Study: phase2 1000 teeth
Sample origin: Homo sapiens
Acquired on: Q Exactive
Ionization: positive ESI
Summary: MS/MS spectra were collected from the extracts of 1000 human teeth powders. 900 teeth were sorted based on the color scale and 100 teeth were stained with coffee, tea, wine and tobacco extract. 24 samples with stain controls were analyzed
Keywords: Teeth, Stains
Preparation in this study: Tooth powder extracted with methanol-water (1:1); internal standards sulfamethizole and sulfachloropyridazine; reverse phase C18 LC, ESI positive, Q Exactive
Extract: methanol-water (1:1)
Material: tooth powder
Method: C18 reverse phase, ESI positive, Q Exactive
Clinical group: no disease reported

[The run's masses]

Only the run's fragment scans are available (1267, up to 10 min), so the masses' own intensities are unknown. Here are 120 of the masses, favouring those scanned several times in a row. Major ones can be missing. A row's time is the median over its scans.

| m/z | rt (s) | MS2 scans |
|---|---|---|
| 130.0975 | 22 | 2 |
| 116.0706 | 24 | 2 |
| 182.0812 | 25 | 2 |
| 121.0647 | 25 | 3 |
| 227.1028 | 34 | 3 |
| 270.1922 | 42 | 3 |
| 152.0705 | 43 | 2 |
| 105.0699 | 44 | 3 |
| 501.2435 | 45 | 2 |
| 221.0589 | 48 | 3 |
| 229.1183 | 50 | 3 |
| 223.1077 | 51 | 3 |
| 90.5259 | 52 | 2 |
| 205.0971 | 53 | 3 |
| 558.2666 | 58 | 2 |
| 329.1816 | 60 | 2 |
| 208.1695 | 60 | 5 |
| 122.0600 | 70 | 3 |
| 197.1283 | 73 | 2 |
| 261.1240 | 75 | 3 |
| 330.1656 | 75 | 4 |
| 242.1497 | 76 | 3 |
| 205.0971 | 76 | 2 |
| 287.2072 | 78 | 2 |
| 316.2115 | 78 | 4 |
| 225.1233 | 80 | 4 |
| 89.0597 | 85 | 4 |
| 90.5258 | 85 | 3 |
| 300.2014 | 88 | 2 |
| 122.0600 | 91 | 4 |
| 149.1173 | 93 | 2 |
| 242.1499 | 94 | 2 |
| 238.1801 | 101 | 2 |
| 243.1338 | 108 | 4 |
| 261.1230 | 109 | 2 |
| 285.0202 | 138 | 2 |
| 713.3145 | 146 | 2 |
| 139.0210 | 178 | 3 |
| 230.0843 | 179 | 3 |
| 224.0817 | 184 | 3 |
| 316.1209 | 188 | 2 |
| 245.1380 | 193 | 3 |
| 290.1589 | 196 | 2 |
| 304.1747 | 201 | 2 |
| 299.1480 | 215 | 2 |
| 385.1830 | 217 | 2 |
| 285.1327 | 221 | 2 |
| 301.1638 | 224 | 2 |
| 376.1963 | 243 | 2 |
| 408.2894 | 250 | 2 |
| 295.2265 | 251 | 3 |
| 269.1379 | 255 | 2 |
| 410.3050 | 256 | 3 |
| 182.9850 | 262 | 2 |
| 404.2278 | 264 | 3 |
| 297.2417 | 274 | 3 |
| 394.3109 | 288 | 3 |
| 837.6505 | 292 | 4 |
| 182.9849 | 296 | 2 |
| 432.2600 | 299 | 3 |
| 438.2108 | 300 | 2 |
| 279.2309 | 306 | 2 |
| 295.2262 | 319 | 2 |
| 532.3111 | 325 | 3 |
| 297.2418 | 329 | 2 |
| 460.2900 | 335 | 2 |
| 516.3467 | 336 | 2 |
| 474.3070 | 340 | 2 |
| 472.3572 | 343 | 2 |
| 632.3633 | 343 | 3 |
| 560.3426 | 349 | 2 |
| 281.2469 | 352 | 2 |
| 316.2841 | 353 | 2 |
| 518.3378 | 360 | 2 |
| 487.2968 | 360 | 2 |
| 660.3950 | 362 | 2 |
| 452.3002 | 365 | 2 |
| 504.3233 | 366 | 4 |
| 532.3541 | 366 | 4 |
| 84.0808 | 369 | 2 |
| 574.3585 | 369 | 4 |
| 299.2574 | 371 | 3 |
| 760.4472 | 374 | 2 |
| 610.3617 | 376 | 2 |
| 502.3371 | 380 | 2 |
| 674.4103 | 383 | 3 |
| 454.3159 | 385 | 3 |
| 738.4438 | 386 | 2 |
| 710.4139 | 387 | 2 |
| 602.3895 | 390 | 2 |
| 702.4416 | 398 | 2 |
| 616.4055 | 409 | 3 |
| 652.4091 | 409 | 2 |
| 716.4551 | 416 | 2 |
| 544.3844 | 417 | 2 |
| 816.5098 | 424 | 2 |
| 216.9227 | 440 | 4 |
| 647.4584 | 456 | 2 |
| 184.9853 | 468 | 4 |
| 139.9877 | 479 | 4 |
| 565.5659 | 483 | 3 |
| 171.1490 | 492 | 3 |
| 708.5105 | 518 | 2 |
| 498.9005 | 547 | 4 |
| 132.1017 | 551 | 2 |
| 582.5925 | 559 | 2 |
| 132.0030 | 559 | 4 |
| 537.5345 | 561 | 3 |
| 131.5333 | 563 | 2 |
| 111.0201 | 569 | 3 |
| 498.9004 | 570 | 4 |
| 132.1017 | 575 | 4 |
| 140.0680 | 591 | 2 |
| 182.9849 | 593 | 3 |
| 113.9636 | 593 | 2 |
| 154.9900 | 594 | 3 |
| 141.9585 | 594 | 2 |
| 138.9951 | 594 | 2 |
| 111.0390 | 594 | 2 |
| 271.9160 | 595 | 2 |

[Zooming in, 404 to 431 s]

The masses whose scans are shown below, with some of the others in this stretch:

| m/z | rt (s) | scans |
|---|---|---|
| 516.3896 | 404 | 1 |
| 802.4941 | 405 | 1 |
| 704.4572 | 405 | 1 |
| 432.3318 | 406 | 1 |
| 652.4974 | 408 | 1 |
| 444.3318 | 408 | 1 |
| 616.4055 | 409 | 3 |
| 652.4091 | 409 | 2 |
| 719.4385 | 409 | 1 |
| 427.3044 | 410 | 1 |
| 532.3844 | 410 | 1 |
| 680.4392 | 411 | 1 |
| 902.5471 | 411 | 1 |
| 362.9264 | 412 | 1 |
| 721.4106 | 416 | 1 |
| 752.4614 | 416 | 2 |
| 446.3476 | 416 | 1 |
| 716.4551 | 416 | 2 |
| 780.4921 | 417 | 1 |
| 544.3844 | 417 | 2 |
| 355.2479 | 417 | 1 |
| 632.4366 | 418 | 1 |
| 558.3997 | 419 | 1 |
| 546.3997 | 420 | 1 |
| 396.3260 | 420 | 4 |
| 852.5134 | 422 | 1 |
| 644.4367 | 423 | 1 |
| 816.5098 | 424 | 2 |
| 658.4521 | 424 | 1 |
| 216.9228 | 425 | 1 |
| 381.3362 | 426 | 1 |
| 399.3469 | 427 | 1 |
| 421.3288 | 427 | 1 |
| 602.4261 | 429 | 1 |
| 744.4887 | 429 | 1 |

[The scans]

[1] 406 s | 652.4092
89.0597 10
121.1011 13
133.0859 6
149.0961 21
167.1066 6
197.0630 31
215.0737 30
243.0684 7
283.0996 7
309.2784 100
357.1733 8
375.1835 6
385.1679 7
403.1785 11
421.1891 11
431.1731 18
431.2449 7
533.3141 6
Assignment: By mass alone: 149.0961 C10H13O+, 133.0859 C6H13O3+, 121.1011 C9H13+, 89.0597 C4H9O2+.

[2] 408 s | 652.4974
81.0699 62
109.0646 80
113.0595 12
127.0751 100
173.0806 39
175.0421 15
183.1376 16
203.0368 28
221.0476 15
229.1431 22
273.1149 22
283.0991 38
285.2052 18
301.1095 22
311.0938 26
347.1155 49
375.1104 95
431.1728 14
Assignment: By mass alone: 109.0646 C7H9O+, 81.0699 C6H9+.

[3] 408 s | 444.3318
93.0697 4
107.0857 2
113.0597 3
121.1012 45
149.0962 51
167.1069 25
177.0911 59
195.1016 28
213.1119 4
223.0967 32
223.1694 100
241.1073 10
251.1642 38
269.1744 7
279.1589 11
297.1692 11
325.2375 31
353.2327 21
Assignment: Likely formula C24H42O6 ([M+NH4]+, ion C24H46NO6+).
Structure candidates for C24H42O6 [M+NH4]+, most likely first: tributyl 1,1,3-trimethylhex-5-ene-1,3,5-tricarboxylate, C=C(CC(C)(CC(C)(C)C(=O)OCCCC)C(=O)OCCCC)C(=O)OCCCC 29% | something else 71%
Annotated peaks: 325.2375: C19H33O4+ | 269.1744: C15H25O4+ | 241.1073: C12H17O5+ | 223.1694: C14H23O2+ | 223.0967: C12H15O4+ | 213.1119: C11H17O4+ | 195.1016: C11H15O3+ | 177.0911: C11H13O2+ | 167.1069: C10H15O2+ | 149.0962: C10H13O+ | 121.1012: C9H13+

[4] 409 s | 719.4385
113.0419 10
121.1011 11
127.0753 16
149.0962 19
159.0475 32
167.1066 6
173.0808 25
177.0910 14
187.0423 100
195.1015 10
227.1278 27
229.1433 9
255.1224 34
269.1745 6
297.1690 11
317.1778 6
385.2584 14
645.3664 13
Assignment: By mass alone: 149.0962 C10H13O+, 127.0753 C7H11O2+, 121.1011 C9H13+.

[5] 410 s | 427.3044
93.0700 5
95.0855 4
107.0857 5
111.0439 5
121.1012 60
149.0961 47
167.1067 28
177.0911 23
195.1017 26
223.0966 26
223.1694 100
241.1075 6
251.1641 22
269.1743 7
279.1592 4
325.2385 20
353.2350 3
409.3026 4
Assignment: Elutes with scan 3, and the two masses fit one molecule, C24H42O6, as [M+NH4]+ there and [M+H]+ here. So this ion is probably C24H43O6+.
Structure candidates for C24H42O6 [M+H]+, most likely first: tributyl 1,1,3-trimethylhex-5-ene-1,3,5-tricarboxylate, C=C(CC(C)(CC(C)(C)C(=O)OCCCC)C(=O)OCCCC)C(=O)OCCCC 21% | something else 79%
Annotated peaks: 325.2385: C19H33O4+ | 269.1743: C15H25O4+ | 251.1641: C15H23O3+ | 241.1075: C12H17O5+ | 223.1694: C14H23O2+ | 223.0966: C12H15O4+ | 195.1017: C11H15O3+ | 177.0911: C11H13O2+ | 167.1067: C10H15O2+ | 149.0961: C10H13O+ | 121.1012: C9H13+ | 111.0439: C6H7O2+ | 107.0857: C8H11+ | 93.0700: C7H9+

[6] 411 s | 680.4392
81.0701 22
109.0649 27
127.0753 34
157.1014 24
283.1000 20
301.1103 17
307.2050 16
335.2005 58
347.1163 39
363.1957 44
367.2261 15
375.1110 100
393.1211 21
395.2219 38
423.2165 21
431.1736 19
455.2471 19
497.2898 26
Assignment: By mass alone: 157.1014 C12H13+, 127.0753 C7H11O2+, 109.0649 C7H9O+, 81.0701 C6H9+.

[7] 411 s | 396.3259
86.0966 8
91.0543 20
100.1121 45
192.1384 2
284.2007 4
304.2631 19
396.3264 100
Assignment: Likely formula C27H42NO ([M]+, ion C27H42NO+). Likely class: Benzene and substituted derivatives.
Structure candidates for C27H42NO [M]+, most likely first: CC[N+](CC)(CCOc1ccc(C(C)(C)CC(C)(C)C)cc1)Cc1ccccc1 50% | octafonium, CC[N+](CC)(CCOc1ccc(CC(C)(C)CC(C)C)cc1)Cc1ccccc1 23% | something else 27%
Annotated peaks: 396.3264: precursor | 304.2631: C20H34NO+ (C7H8 lost) | 284.2007: C19H26NO+ | 192.1384: C12H18NO+ | 100.1121: C6H14N+ | 91.0543: C7H7+ | 86.0966: C5H12N+

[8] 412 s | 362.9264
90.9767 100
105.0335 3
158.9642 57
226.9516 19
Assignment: Reads as salt cluster ion.

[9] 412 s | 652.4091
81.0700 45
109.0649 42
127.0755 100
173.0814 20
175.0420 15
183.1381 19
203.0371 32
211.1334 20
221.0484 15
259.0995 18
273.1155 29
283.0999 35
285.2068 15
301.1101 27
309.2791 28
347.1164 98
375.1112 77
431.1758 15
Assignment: By mass alone: 127.0755 C7H11O2+, 109.0649 C7H9O+, 81.0700 C6H9+.

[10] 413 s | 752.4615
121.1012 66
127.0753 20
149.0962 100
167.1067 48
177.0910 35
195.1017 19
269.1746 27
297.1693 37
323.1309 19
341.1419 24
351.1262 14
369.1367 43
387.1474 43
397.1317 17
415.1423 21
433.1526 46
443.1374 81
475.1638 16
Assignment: By mass alone: 149.0962 C10H13O+, 127.0753 C7H11O2+, 121.1012 C9H13+.

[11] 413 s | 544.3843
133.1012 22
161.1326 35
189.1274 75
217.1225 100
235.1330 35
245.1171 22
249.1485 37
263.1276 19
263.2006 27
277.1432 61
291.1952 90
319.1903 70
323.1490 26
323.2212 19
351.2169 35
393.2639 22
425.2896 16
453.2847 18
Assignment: Likely formula C29H50O8 ([M+NH4]+, ion C29H54NO8+).
Annotated peaks: 425.2896: C24H41O6+ | 323.2212: C19H31O4+ | 291.1952: C18H27O3+ | 277.1432: C16H21O4+ | 263.2006: C17H27O2+ | 263.1276: C15H19O4+ | 249.1485: C15H21O3+ | 245.1171: C15H17O3+ | 235.1330: C14H19O3+ | 217.1225: C14H17O2+ | 189.1274: C13H17O+ | 161.1326: C12H17+ | 133.1012: C10H13+

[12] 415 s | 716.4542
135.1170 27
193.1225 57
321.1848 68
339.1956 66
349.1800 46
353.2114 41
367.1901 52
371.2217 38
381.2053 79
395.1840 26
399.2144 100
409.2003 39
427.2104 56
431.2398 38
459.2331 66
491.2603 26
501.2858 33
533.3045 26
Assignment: By mass alone: 135.1170 C10H15+.

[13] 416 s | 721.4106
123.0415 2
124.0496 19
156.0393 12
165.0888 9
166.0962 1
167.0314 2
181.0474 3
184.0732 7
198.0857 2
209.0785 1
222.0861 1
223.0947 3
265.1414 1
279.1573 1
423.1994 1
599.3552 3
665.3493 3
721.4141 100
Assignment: Precursor loses C4H8 to 665.3493. Candidate ion formulas, none certain: C37H62NaO12+ 0.16.

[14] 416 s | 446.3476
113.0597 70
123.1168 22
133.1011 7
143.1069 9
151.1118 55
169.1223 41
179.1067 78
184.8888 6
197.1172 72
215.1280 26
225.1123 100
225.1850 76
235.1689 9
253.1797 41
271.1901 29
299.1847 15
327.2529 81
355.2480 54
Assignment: Ion formula probably C24H48NO6+.
Structure candidates for C24H44O6 [M+NH4]+, most likely first: Sorbitan monooleate, CCCCCCCCC=CCCCCCCCC(=O)OCC(O)C1OCC(O)C1O 17% | Stearolac, CCCCCCCCCCCCCCCCCC(=O)OC(C)C(=O)OC(C)C(=O)O 8% | 9,10-di(propanoyloxy)octadecanoic acid, CCCCCCCCC(OC(=O)CC)C(CCCCCCCC(=O)O)OC(=O)CC 4% | 2-[9-(2-butyloctoxy)-9-oxononyl]propanedioic acid, CCCCCCC(CCCC)COC(=O)CCCCCCCCC(C(=O)O)C(=O)O 4% | something else 67%
Annotated peaks: 327.2529: C19H35O4+ | 271.1901: C15H27O4+ | 235.1689: C15H23O2+ | 225.1850: C14H25O2+ | 225.1123: C12H17O4+ | 215.1280: C11H19O4+ | 197.1172: C11H17O3+ | 179.1067: C11H15O2+ | 169.1223: C10H17O2+ | 151.1118: C10H15O+ | 143.1069: C8H15O2+ | 133.1011: C10H13+ | 123.1168: C9H15+ | 113.0597: C6H9O2+

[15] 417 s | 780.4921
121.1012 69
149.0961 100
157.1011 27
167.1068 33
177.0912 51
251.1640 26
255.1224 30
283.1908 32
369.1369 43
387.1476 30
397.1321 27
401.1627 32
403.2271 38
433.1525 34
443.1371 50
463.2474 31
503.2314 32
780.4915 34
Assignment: By mass alone: 157.1011 C12H13+, 149.0961 C10H13O+, 121.1012 C9H13+.

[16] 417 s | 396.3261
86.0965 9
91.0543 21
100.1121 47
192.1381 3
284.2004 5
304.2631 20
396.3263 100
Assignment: Likely formula C27H42NO ([M]+, ion C27H42NO+). Likely class: Benzene and substituted derivatives.
Structure candidates for C27H42NO [M]+, most likely first: CC[N+](CC)(CCOc1ccc(C(C)(C)CC(C)(C)C)cc1)Cc1ccccc1 50% | octafonium, CC[N+](CC)(CCOc1ccc(CC(C)(C)CC(C)C)cc1)Cc1ccccc1 23% | something else 27%
Annotated peaks: 396.3263: precursor | 304.2631: C20H34NO+ (C7H8 lost) | 284.2004: C19H26NO+ | 192.1381: C12H18NO+ | 100.1121: C6H14N+ | 91.0543: C7H7+ | 86.0965: C5H12N+

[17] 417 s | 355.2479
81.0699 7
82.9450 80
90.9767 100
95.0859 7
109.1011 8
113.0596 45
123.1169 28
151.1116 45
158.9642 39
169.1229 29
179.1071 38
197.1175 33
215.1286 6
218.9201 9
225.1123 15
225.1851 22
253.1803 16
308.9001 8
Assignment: Ion formula probably C20H35O5+.
Structure candidates for C20H34O5 [M+H]+, most likely first: CCCCCCCCC(=O)OC(CO)C1CC(=CCC(C)C)C(=O)O1 7% | CC(C)CC=C1CC(CO)(COC(=O)CC(C(C)C)C(C)C)OC1=O 4% | something else 89%
Annotated peaks: 253.1803: C15H25O3+ | 225.1851: C14H25O2+ | 225.1123: C12H17O4+ | 215.1286: C11H19O4+ | 197.1175: C11H17O3+ | 179.1071: C11H15O2+ | 169.1229: C10H17O2+ | 151.1116: C10H15O+ | 123.1169: C9H15+ | 113.0596: C6H9O2+ | 109.1011: C8H13+ | 95.0859: C7H11+ | 81.0699: C6H9+

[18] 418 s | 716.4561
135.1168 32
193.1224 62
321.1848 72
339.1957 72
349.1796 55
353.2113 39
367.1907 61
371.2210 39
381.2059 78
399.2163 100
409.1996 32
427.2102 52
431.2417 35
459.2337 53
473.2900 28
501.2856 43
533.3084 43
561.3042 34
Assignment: By mass alone: 135.1168 C10H15+.

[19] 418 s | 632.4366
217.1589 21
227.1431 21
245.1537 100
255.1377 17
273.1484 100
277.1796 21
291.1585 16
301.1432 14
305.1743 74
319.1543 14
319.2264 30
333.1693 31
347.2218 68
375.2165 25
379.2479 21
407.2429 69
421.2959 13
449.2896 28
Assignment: Unknown.

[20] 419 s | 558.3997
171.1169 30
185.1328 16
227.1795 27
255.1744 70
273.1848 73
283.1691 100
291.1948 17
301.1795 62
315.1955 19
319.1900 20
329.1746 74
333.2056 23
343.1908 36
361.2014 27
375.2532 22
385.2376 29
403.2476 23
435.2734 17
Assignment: By mass alone: 171.1169 C13H15+.

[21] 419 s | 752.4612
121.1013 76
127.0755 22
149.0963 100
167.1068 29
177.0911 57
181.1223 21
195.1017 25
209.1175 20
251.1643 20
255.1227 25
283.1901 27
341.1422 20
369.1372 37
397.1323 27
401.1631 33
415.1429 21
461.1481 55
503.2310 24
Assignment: By mass alone: 149.0963 C10H13O+, 127.0755 C7H11O2+, 121.1013 C9H13+.

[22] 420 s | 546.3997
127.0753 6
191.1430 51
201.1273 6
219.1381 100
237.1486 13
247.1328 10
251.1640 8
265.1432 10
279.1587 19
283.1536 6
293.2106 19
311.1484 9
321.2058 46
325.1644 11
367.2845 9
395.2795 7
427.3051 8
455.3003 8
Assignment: Ion formula probably C29H56NO8+.
Annotated peaks: 427.3051: C24H43O6+ | 367.2845: C22H39O4+ | 293.2106: C18H29O3+ | 283.1536: C15H23O5+ | 279.1587: C16H23O4+ | 265.1432: C15H21O4+ | 251.1640: C15H23O3+ | 247.1328: C15H19O3+ | 237.1486: C14H21O3+ | 219.1381: C14H19O2+ | 201.1273: C14H17O+ | 191.1430: C13H19O+ | 127.0753: C7H11O2+

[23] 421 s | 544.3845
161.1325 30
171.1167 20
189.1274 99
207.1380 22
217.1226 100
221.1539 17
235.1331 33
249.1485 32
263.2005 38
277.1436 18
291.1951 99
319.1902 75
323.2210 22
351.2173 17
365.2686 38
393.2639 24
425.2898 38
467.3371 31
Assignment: Likely formula C29H50O8 ([M+NH4]+, ion C29H54NO8+).
Annotated peaks: 467.3371: C27H47O6+ (C2H7NO2 lost) | 425.2898: C24H41O6+ | 365.2686: C22H37O4+ | 323.2210: C19H31O4+ | 291.1951: C18H27O3+ | 277.1436: C16H21O4+ | 263.2005: C17H27O2+ | 249.1485: C15H21O3+ | 235.1331: C14H19O3+ | 221.1539: C14H21O2+ | 217.1226: C14H17O2+ | 207.1380: C13H19O2+ | 189.1274: C13H17O+ | 171.1167: C13H15+ | 161.1325: C12H17+

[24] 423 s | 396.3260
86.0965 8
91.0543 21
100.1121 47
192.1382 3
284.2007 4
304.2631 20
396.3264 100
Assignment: Likely formula C27H42NO ([M]+, ion C27H42NO+). Likely class: Benzene and substituted derivatives.
Structure candidates for C27H42NO [M]+, most likely first: CC[N+](CC)(CCOc1ccc(C(C)(C)CC(C)(C)C)cc1)Cc1ccccc1 50% | octafonium, CC[N+](CC)(CCOc1ccc(CC(C)(C)CC(C)C)cc1)Cc1ccccc1 23% | something else 27%
Annotated peaks: 396.3264: precursor | 304.2631: C20H34NO+ (C7H8 lost) | 284.2007: C19H26NO+ | 192.1382: C12H18NO+ | 100.1121: C6H14N+ | 91.0543: C7H7+ | 86.0965: C5H12N+

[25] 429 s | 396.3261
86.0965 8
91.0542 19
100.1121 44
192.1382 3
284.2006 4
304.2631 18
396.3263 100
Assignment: Likely formula C27H42NO ([M]+, ion C27H42NO+). Likely class: Benzene and substituted derivatives.
Structure candidates for C27H42NO [M]+, most likely first: CC[N+](CC)(CCOc1ccc(C(C)(C)CC(C)(C)C)cc1)Cc1ccccc1 50% | octafonium, CC[N+](CC)(CCOc1ccc(CC(C)(C)CC(C)C)cc1)Cc1ccccc1 23% | something else 27%
Annotated peaks: 396.3263: precursor | 304.2631: C20H34NO+ (C7H8 lost) | 284.2006: C19H26NO+ | 192.1382: C12H18NO+ | 100.1121: C6H14N+ | 91.0542: C7H7+ | 86.0965: C5H12N+

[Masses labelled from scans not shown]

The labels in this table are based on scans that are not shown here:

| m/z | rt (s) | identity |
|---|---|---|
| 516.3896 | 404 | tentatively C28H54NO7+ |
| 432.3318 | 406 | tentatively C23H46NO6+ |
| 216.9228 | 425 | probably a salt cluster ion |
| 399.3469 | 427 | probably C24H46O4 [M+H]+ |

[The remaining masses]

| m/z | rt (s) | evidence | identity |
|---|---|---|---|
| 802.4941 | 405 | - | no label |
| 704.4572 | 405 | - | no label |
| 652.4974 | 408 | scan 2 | no label |
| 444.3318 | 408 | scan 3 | probably C24H42O6 [M+NH4]+ |
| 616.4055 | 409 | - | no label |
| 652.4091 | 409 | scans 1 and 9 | no label |
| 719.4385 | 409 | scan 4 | no label |
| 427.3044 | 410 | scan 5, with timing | probably [M+H]+ of the molecule that gives 444.3318 (C24H42O6) |
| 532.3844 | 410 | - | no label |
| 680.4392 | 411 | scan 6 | no label |
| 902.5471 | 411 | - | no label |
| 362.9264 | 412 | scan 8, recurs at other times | probably a salt cluster ion (perhaps background, or a peak's tail) |
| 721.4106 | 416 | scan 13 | no label |
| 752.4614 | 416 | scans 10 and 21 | no label |
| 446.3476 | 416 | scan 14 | tentatively C24H48NO6+ |
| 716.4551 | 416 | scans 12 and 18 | no label |
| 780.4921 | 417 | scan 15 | no label |
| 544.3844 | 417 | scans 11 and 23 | probably C29H50O8 [M+NH4]+ |
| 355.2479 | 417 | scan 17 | tentatively C20H35O5+ |
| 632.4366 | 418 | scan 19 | no label |
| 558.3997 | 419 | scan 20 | no label |
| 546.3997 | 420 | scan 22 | tentatively C29H56NO8+ |
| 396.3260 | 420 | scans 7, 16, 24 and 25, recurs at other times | probably C27H42NO [M]+ (perhaps background, or a peak's tail) |
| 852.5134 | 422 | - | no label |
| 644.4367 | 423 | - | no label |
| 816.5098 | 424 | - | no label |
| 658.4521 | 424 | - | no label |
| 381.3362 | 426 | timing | probably [M+H-H2O]+ of the molecule that gives 399.3469 (C24H46O4) |
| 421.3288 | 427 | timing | probably [M+Na]+ of the molecule that gives 399.3469 (C24H46O4) |
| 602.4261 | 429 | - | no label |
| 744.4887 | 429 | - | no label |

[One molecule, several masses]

- At 408 s, 2 masses probably come from one molecule, C24H42O6: 444.3318 [M+NH4]+ and 427.3044 [M+H]+.
- At 427 s, 3 masses probably come from one molecule, C24H46O4: 399.3469 [M+H]+, 421.3288 [M+Na]+ and 381.3362 [M+H-H2O]+.